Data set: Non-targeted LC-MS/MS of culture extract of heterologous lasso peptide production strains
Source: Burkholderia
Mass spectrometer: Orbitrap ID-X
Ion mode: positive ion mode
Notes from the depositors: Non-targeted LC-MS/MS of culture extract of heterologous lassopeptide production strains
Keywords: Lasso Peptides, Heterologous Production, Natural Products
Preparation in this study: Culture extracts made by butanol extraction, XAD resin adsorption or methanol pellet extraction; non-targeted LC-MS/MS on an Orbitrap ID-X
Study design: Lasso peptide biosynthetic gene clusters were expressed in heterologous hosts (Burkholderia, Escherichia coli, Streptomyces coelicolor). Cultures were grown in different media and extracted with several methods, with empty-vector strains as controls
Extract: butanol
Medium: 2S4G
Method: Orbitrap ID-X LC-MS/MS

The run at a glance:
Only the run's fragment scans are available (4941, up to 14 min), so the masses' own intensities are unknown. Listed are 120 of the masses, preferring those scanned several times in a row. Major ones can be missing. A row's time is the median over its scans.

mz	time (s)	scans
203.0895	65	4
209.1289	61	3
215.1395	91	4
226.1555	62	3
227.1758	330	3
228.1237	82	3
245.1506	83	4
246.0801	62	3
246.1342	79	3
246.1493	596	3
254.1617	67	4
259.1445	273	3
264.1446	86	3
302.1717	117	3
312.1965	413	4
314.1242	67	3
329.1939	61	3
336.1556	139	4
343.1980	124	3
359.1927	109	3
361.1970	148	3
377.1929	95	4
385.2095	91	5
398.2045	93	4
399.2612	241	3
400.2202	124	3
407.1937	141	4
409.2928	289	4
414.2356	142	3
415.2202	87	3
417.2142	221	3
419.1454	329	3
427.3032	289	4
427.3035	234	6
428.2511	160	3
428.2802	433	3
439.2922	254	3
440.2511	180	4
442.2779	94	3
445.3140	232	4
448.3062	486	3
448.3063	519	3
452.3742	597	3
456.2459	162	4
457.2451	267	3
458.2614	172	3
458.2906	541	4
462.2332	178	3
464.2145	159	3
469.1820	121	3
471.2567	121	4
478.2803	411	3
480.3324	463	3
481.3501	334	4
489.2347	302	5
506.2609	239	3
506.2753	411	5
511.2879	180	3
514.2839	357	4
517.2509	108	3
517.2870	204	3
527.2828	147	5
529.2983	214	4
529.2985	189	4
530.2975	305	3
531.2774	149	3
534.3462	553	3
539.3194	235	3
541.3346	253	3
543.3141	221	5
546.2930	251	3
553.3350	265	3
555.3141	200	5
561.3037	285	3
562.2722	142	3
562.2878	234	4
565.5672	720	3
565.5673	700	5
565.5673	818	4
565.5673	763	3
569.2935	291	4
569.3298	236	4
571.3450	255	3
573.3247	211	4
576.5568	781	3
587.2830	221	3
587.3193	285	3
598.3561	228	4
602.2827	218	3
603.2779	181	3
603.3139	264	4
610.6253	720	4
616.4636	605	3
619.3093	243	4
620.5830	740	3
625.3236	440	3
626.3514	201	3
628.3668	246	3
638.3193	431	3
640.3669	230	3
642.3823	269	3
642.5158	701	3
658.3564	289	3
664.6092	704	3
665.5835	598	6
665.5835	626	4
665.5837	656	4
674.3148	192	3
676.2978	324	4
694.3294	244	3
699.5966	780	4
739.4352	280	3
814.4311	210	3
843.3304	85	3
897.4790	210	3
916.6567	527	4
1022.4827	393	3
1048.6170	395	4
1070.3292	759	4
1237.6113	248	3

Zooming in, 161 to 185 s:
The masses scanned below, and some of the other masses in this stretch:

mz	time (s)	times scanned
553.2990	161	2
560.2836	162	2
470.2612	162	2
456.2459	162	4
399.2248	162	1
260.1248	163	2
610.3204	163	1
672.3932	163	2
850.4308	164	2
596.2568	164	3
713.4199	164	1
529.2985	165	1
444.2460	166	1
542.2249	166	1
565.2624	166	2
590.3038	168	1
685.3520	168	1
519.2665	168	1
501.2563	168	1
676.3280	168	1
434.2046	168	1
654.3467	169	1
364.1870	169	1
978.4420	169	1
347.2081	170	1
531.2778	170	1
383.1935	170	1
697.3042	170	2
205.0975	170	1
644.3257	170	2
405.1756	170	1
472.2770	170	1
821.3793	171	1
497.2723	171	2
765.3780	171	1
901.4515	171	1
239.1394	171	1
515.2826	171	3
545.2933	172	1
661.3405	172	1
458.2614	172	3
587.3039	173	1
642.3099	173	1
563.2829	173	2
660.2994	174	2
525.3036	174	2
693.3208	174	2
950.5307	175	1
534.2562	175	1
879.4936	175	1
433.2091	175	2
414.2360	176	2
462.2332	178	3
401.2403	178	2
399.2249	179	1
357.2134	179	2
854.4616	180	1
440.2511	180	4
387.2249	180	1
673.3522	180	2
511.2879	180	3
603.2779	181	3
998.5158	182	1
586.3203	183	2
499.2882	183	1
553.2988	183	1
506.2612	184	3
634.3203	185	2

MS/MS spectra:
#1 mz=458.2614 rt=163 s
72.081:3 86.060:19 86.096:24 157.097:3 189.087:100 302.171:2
Composition C20H36N5O7+; not identified further. Estimated probability 0.98. Likely class: Carboxylic acids and derivatives.
Peak assignments: 86.060 C4H8NO+; 86.096 C5H12N+; 189.087 C7H13N2O4+

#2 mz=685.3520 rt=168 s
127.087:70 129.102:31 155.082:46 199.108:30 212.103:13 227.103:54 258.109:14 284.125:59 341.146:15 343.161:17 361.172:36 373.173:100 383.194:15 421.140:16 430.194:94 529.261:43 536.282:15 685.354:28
Tentative composition C29H49N8O11+. Estimated probability 0.67.
Peak assignments: 127.087 C6H11N2O+; 129.102 C6H13N2O+; 155.082 C7H11N2O2+; 199.108 C9H15N2O3+; 212.103 C9H14N3O3+; 227.103 C10H15N2O4+; 430.194 C17H28N5O8+; 529.261 C22H37N6O9+; 685.354 C29H49N8O11+ (precursor)

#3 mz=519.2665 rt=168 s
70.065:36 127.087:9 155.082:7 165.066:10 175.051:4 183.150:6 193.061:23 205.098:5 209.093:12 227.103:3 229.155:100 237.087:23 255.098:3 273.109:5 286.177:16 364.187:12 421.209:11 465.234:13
Likely formula C22H38N4O10 ([M+H]+, ion C22H39N4O10+). Estimated probability 0.78.
Peak assignments: 70.065 C4H8N+; 127.087 C6H11N2O+; 155.082 C7H11N2O2+; 165.066 C8H9N2O2+; 175.051 C9H7N2O2+; 183.150 C10H19N2O+; 193.061 C9H9N2O3+; 205.098 C11H13N2O2+; 209.093 C10H13N2O3+; 229.155 C11H21N2O3+; 237.087 C11H13N2O4+; 273.109 C11H17N2O6+; 286.177 C13H24N3O4+; 364.187 C20H28O6+•; 421.209 C20H29N4O6+; 465.234 C22H33N4O7+

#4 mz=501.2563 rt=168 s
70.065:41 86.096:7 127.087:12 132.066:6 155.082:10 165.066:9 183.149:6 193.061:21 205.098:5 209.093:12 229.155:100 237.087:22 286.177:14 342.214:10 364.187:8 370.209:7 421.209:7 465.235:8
Comes out with scan 3, and the two masses fit one molecule, C22H38N4O10, as [M+H]+ there and [M+H-H2O]+ here. The ion is then C22H37N4O9+.
Peak assignments: 70.065 C4H8N+; 86.096 C5H12N+; 127.087 C6H11N2O+; 132.066 C5H10NO3+; 155.082 C7H11N2O2+; 165.066 C8H9N2O2+; 183.149 C10H19N2O+; 193.061 C9H9N2O3+; 205.098 C11H13N2O2+; 209.093 C10H13N2O3+; 229.155 C11H21N2O3+; 237.087 C11H13N2O4+; 286.177 C13H24N3O4+; 364.187 C18H26N3O5+; 421.209 C20H29N4O6+; 465.235 C22H33N4O7+

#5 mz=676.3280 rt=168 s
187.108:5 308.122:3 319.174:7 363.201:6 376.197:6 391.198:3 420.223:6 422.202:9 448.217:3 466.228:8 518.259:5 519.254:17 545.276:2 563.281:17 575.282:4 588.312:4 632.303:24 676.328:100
Likely formula C29H47N7O10 ([M+Na]+, ion C29H47N7NaO10+). Estimated probability 0.96.
Peak assignments: 187.108 C8H15N2O3+; 308.122 C12H19N3NaO5+; 466.228 C19H33N5NaO7+; 519.254 C22H36N6NaO7+; 676.328 C29H47N7NaO10+ (precursor)

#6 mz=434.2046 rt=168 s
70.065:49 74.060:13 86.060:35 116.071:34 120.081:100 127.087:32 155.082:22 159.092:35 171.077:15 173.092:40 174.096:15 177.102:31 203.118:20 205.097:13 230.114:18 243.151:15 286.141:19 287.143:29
Likely formula C20H27N5O6 ([M+H]+, ion C20H28N5O6+). Estimated probability 0.78.
Peak assignments: 70.065 C4H8N+; 74.060 C3H8NO+; 86.060 C4H8NO+; 116.071 C5H10NO2+; 120.081 C8H10N+; 127.087 C6H11N2O+; 155.082 C7H11N2O2+; 159.092 C10H11N2+; 171.077 C7H11N2O3+; 173.092 C7H13N2O3+; 177.102 C10H13N2O+; 203.118 C12H15N2O+; 205.097 C11H13N2O2+; 230.114 C9H16N3O4+; 286.141 C12H20N3O5+; 287.143 C19H17N3+•

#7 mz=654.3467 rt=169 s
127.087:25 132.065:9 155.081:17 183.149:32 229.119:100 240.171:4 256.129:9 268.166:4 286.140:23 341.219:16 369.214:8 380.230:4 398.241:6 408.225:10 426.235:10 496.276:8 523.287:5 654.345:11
Elutes with scan 5, and the two masses fit one molecule, C29H47N7O10, as [M+Na]+ there and [M+H]+ here. That would make the ion C29H48N7O10+.
Peak assignments: 127.087 C6H11N2O+; 132.065 C5H10NO3+; 155.081 C7H11N2O2+; 183.149 C10H19N2O+; 229.119 C10H17N2O4+; 256.129 C11H18N3O4+; 268.166 C13H22N3O3+; 398.241 C18H32N5O5+; 408.225 C19H30N5O5+; 426.235 C19H32N5O6+; 496.276 C23H38N5O7+; 523.287 C24H39N6O7+; 654.345 C29H48N7O10+ (precursor)

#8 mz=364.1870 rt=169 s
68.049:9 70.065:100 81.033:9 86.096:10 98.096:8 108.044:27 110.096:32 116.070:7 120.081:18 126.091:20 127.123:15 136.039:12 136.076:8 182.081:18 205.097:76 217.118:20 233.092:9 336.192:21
Composition C18H26N3O5+; not identified further. Estimated probability 0.92.
Peak assignments: 68.049 C4H6N+; 70.065 C4H8N+; 81.033 C5H5O+; 86.096 C5H12N+; 98.096 C6H12N+; 108.044 C6H6NO+; 110.096 C7H12N+; 116.070 C5H10NO2+; 120.081 C8H10N+; 126.091 C7H12NO+; 127.123 C7H15N2+; 136.039 C7H6NO2+; 136.076 C8H10NO+; 182.081 C9H12NO3+; 205.097 C11H13N2O2+; 217.118 C9H17N2O4+; 233.092 C12H13N2O3+; 336.192 C17H26N3O4+

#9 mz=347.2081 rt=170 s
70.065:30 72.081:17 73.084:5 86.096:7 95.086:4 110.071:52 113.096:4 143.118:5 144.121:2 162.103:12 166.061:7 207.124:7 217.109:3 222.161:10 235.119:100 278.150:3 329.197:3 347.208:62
Ion C18H27N4O3+; neutral C18H26N4O3, RDBE 8; structure open.
Peak assignments: 70.065 C4H8N+; 72.081 C4H10N+; 86.096 C5H12N+; 110.071 C5H8N3+; 113.096 C7H13O+; 143.118 C7H15N2O+; 162.103 C9H12N3+; 166.061 C7H8N3O2+; 207.124 C10H15N4O+; 222.161 C12H20N3O+; 235.119 C11H15N4O2+; 347.208 C18H27N4O3+ (precursor)

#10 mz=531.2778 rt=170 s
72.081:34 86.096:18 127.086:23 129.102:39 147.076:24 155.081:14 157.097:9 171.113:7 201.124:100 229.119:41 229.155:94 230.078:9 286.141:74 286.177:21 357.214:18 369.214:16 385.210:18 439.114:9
Likely formula C22H38N6O9 ([M+H]+, ion C22H39N6O9+). Estimated probability 0.93. Likely class: Polypeptides.
Peak assignments: 72.081 C4H10N+; 86.096 C5H12N+; 127.086 C6H11N2O+; 129.102 C6H13N2O+; 147.076 C5H11N2O3+; 155.081 C7H11N2O2+; 157.097 C7H13N2O2+; 171.113 C8H15N2O2+; 201.124 C9H17N2O3+; 229.155 C11H21N2O3+; 230.078 C8H12N3O5+; 286.141 C12H20N3O5+; 286.177 C13H24N3O4+; 357.214 C16H29N4O5+; 369.214 C17H29N4O5+

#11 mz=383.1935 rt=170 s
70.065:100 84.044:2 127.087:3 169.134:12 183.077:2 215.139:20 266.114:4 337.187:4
Likely formula C17H26N4O6 ([M+H]+, ion C17H27N4O6+). Estimated probability 0.96. Likely class: Polypeptides.
Candidates for C17H26N4O6 [M+H]+, with the chance of each: CC(C)C(NC(=O)C1CCCN1C(=O)CNC(=O)C1CCC(=O)N1)C(=O)O (in silico), p=20%; none of these, p=80%
Peak assignments: 70.065 C4H8N+; 169.134 C9H17N2O+; 215.139 C10H19N2O3+

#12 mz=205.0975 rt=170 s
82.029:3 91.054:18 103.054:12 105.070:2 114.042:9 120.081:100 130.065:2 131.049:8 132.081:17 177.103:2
Composition C11H13N2O2+; not identified further. Estimated probability 1.00. Likely class: Carboxylic acids and derivatives.
Peak assignments: 91.054 C7H7+; 103.054 C8H7+; 120.081 C8H10N+; 131.049 C9H7O+; 132.081 C9H10N+

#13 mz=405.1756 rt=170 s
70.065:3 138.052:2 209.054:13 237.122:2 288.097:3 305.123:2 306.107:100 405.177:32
Appears at about the same time as scan 11, and the two masses fit one molecule, C17H26N4O6, as [M+H]+ there and [M+Na]+ here. So this ion is probably C17H26N4NaO6+.
Peak assignments: 209.054 C7H10N2NaO4+; 306.107 C14H19NaO6+•; 405.177 C17H26N4NaO6+ (precursor)

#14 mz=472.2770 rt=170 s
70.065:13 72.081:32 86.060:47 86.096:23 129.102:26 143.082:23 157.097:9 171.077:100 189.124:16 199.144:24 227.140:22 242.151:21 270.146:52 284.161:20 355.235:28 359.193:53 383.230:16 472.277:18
Likely formula C21H37N5O7 ([M+H]+, ion C21H38N5O7+). Estimated probability 0.93. Likely class: Carboxylic acids and derivatives.
Peak assignments: 70.065 C4H8N+; 72.081 C4H10N+; 86.060 C4H8NO+; 86.096 C5H12N+; 129.102 C6H13N2O+; 143.082 C6H11N2O2+; 157.097 C7H13N2O2+; 171.077 C7H11N2O3+; 189.124 C8H17N2O3+; 199.144 C10H19N2O2+; 227.140 C11H19N2O3+; 242.151 C11H20N3O3+; 270.146 C12H20N3O4+; 284.161 C13H22N3O4+; 355.235 C17H31N4O4+; 359.193 C15H27N4O6+; 472.277 C21H38N5O7+ (precursor)

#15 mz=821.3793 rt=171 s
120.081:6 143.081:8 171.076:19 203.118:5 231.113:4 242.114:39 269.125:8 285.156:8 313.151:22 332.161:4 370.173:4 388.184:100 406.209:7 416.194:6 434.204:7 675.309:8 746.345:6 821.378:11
Fragments with one fitting formula: 171.076 C7H11N2O3+, 143.081 C6H11N2O2+, 120.081 C8H10N+.

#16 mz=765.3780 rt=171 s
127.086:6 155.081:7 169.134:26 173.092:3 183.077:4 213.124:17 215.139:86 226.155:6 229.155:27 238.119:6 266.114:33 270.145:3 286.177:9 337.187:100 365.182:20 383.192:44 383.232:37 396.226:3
Elutes with scan 11, and together they fit one molecule, C17H26N4O6, as [M+H]+ there and [2M+H]+ here. That would make the ion C34H53N8O12+.
Peak assignments: 127.086 C6H11N2O+; 155.081 C7H11N2O2+; 169.134 C9H17N2O+; 213.124 C10H17N2O3+; 215.139 C10H19N2O3+; 226.155 C11H20N3O2+; 229.155 C11H21N2O3+; 238.119 C11H16N3O3+; 266.114 C12H16N3O4+

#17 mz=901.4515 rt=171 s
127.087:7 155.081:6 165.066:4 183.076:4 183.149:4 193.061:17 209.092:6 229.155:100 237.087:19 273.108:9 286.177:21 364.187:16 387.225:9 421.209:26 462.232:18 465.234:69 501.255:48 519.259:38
Fragments with one fitting formula: 155.081 C7H11N2O2+, 127.087 C6H11N2O+.

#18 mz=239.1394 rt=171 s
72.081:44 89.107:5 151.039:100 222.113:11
Composition C12H19N2O3+; not identified further. Estimated probability 1.00.
Peak assignments: 72.081 C4H10N+; 89.107 C4H13N2+; 151.039 C8H7O3+; 222.113 C12H16NO3+

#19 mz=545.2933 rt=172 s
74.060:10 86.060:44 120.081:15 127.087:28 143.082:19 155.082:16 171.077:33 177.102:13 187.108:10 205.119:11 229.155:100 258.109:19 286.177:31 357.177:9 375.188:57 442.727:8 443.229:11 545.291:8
Tentative composition C23H41N6O9+. This ion alone may not settle the call. Estimated probability 0.80.
Peak assignments: 74.060 C3H8NO+; 86.060 C4H8NO+; 120.081 C8H10N+; 127.087 C6H11N2O+; 143.082 C6H11N2O2+; 155.082 C7H11N2O2+; 171.077 C7H11N2O3+; 177.102 C10H13N2O+; 187.108 C8H15N2O3+; 205.119 C8H17N2O4+; 229.155 C11H21N2O3+; 258.109 C10H16N3O5+; 286.177 C13H24N3O4+; 357.177 C15H25N4O6+; 375.188 C15H27N4O7+; 545.291 C23H41N6O9+ (precursor)

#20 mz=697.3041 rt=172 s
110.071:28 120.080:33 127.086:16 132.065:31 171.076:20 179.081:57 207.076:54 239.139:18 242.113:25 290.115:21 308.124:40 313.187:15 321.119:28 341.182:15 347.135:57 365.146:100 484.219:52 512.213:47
Fragments with one fitting formula: 171.076 C7H11N2O3+, 132.065 C5H10NO3+, 120.080 C8H10N+, 110.071 C5H8N3+. Possible markers: 120.080 (phenylalanine immonium), 110.071 (histidine immonium).

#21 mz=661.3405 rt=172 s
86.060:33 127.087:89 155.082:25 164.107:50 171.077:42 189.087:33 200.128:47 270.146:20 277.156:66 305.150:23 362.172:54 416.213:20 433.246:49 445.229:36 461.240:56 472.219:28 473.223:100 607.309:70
Precursor loses 3 H2O to 607.309. Fragments with one fitting formula: 171.077 C7H11N2O3+, 164.107 C10H14NO+, 155.082 C7H11N2O2+, 127.087 C6H11N2O+, 86.060 C4H8NO+. Tentative formulas, best first: C28H49N6O12+ 0.14.

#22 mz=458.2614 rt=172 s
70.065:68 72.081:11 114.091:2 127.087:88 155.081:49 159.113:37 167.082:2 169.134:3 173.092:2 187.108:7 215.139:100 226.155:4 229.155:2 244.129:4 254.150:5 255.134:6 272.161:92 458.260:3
Likely formula C20H35N5O7 ([M+H]+, ion C20H36N5O7+). Estimated probability 0.99. Likely class: Polypeptides.
Candidates for C20H35N5O7 [M+H]+, with the chance of each: CC(C)C(NC(=O)C1CCCN1C(=O)CNC(=O)C(NC(=O)C(N)CO)C(C)C)C(=O)O (in silico), p=17%; none of these, p=83%
Peak assignments: 70.065 C4H8N+; 72.081 C4H10N+; 127.087 C6H11N2O+; 155.081 C7H11N2O2+; 159.113 C7H15N2O2+; 187.108 C8H15N2O3+; 215.139 C10H19N2O3+; 254.150 C12H20N3O3+; 255.134 C12H19N2O4+; 272.161 C12H22N3O4+; 458.260 C20H36N5O7+ (precursor)

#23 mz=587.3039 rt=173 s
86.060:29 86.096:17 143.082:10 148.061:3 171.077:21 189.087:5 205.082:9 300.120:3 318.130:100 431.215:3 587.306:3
Likely formula C25H42N6O10 ([M+H]+, ion C25H43N6O10+). Estimated probability 0.98. Likely class: Carboxylic acids and derivatives.
Peak assignments: 86.060 C4H8NO+; 86.096 C5H12N+; 143.082 C6H11N2O2+; 171.077 C7H11N2O3+; 189.087 C7H13N2O4+; 318.130 C12H20N3O7+; 587.306 C25H43N6O10+ (precursor)

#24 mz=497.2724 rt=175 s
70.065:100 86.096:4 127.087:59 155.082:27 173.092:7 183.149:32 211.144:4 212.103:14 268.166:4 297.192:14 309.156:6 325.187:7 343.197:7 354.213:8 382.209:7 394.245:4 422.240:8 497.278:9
Likely formula C22H36N6O7 ([M+H]+, ion C22H37N6O7+). Estimated probability 0.99. Likely class: Polypeptides.
Peak assignments: 70.065 C4H8N+; 127.087 C6H11N2O+; 155.082 C7H11N2O2+; 173.092 C7H13N2O3+; 183.149 C10H19N2O+; 212.103 C9H14N3O3+; 297.192 C14H25N4O3+; 309.156 C14H21N4O4+; 325.187 C15H25N4O4+; 343.197 C15H27N4O5+; 354.213 C16H28N5O4+; 382.209 C17H28N5O5+; 394.245 C19H32N5O4+; 422.240 C20H32N5O5+; 497.278 C22H37N6O7+ (precursor)

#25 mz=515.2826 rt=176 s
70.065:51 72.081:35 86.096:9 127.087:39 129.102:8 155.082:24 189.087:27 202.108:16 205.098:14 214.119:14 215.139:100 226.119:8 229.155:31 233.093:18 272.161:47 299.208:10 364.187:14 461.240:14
Likely formula C22H38N6O8 ([M+H]+, ion C22H39N6O8+). This scan alone may not settle the call. Estimated probability 0.71.
Peak assignments: 70.065 C4H8N+; 72.081 C4H10N+; 86.096 C5H12N+; 127.087 C6H11N2O+; 129.102 C6H13N2O+; 155.082 C7H11N2O2+; 189.087 C7H13N2O4+; 202.108 C9H16NO4+; 205.098 C11H13N2O2+; 214.119 C9H16N3O3+; 215.139 C10H19N2O3+; 226.119 C10H16N3O3+; 229.155 C11H21N2O3+; 233.093 C12H13N2O3+; 272.161 C12H22N3O4+; 299.208 C14H27N4O3+; 364.187 C18H26N3O5+

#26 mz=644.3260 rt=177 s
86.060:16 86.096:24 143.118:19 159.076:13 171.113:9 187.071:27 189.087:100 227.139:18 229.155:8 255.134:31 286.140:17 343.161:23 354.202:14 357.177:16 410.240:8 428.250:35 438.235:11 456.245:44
Likely formula C27H45N7O11 ([M+H]+, ion C27H46N7O11+). Estimated probability 0.93.
Peak assignments: 86.060 C4H8NO+; 86.096 C5H12N+; 143.118 C7H15N2O+; 159.076 C6H11N2O3+; 171.113 C8H15N2O2+; 187.071 C7H11N2O4+; 189.087 C7H13N2O4+; 227.139 C11H19N2O3+; 229.155 C11H21N2O3+; 255.134 C12H19N2O4+; 354.202 C17H28N3O5+

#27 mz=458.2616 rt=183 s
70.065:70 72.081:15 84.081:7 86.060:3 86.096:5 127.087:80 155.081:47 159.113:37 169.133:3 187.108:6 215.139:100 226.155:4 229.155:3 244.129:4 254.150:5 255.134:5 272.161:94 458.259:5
Likely formula C20H35N5O7 ([M+H]+, ion C20H36N5O7+). Estimated probability 0.99. Likely class: Polypeptides.
Candidates for C20H35N5O7 [M+H]+, with the chance of each: CC(C)C(NC(=O)C1CCCN1C(=O)CNC(=O)C(NC(=O)C(N)CO)C(C)C)C(=O)O (in silico), p=17%; none of these, p=83%
Peak assignments: 70.065 C4H8N+; 72.081 C4H10N+; 84.081 C5H10N+; 86.096 C5H12N+; 127.087 C6H11N2O+; 155.081 C7H11N2O2+; 159.113 C7H15N2O2+; 187.108 C8H15N2O3+; 215.139 C10H19N2O3+; 244.129 C10H18N3O4+; 254.150 C12H20N3O3+; 255.134 C12H19N2O4+; 272.161 C12H22N3O4+; 458.259 C20H36N5O7+ (precursor)

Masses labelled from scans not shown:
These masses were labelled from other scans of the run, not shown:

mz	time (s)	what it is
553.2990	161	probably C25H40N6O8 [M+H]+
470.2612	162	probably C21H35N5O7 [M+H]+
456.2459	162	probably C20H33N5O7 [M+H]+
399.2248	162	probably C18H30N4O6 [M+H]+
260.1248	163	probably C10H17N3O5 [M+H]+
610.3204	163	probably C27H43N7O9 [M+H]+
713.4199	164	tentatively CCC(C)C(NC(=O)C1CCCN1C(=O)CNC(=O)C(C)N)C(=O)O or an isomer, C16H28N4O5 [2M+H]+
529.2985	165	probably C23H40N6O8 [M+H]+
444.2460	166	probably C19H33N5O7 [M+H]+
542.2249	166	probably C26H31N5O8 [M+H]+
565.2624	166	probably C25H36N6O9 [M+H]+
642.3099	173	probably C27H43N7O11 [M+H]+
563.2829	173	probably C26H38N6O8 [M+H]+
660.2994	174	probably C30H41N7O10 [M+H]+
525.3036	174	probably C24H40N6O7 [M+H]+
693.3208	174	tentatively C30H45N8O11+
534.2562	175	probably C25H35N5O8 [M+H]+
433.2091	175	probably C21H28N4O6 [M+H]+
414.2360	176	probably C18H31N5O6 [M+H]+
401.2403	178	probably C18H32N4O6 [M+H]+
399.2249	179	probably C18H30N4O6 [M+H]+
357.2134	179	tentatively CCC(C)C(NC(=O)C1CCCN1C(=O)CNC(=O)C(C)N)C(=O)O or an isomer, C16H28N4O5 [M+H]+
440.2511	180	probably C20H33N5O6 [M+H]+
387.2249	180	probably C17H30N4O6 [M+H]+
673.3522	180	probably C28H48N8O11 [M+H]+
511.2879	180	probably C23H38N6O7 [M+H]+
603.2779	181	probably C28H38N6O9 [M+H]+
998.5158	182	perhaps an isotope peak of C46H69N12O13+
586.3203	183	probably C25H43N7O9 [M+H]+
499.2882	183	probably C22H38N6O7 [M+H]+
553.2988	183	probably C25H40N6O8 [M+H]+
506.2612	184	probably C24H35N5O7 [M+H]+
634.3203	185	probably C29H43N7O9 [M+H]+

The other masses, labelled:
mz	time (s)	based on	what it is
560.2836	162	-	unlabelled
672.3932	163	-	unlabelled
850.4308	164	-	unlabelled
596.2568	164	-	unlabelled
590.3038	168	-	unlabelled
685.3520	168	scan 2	tentatively C29H49N8O11+
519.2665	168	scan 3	probably C22H38N4O10 [M+H]+
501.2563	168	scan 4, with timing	probably [M+H-H2O]+ of the molecule that gives 519.2665 (C22H38N4O10)
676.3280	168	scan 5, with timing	probably [M+Na]+ of the molecule that gives 654.3467 (C29H47N7O10)
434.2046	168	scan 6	probably C20H27N5O6 [M+H]+
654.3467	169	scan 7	probably C29H47N7O10 [M+H]+
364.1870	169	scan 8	C18H26N3O5+
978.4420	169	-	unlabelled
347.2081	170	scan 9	C18H27N4O3+
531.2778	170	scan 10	probably C22H38N6O9 [M+H]+
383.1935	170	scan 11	probably C17H26N4O6 [M+H]+
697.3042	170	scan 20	unlabelled
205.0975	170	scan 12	C11H13N2O2+
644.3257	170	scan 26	probably C27H45N7O11 [M+H]+
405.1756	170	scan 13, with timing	probably [M+Na]+ of the molecule that gives 383.1935 (C17H26N4O6)
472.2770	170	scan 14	probably C21H37N5O7 [M+H]+
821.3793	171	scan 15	unlabelled
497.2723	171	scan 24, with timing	probably [M+H-H2O]+ of the molecule that gives 515.2826 (C22H38N6O8)
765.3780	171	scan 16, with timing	probably [2M+H]+ of the molecule that gives 383.1935 (C17H26N4O6)
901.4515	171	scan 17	unlabelled
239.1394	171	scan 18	C12H19N2O3+
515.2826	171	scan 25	probably C22H38N6O8 [M+H]+
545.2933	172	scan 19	tentatively C23H41N6O9+
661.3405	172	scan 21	unlabelled
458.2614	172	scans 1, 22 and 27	probably C20H35N5O7 [M+H]+
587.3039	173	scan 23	probably C25H42N6O10 [M+H]+
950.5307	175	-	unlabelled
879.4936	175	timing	probably [2M+H]+ of the molecule that gives 440.2511 (C20H33N5O6)
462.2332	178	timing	probably [M+Na]+ of the molecule that gives 440.2511 (C20H33N5O6)
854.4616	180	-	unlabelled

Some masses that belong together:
- At 168 s, 2 masses probably come from one molecule, C22H38N4O10: 519.2665 [M+H]+ and 501.2563 [M+H-H2O]+.
- At 169 s, 2 masses probably come from one molecule, C29H47N7O10: 654.3467 [M+H]+ and 676.3280 [M+Na]+.
- At 170 s, 3 masses probably come from one molecule, C17H26N4O6: 383.1935 [M+H]+, 405.1756 [M+Na]+ and 765.3780 [2M+H]+.
- At 171 s, 2 masses probably come from one molecule, C22H38N6O8: 515.2826 [M+H]+ and 497.2723 [M+H-H2O]+.
- At 180 s, 3 masses probably come from one molecule, C20H33N5O6: 440.2511 [M+H]+, 462.2332 [M+Na]+ and 879.4936 [2M+H]+.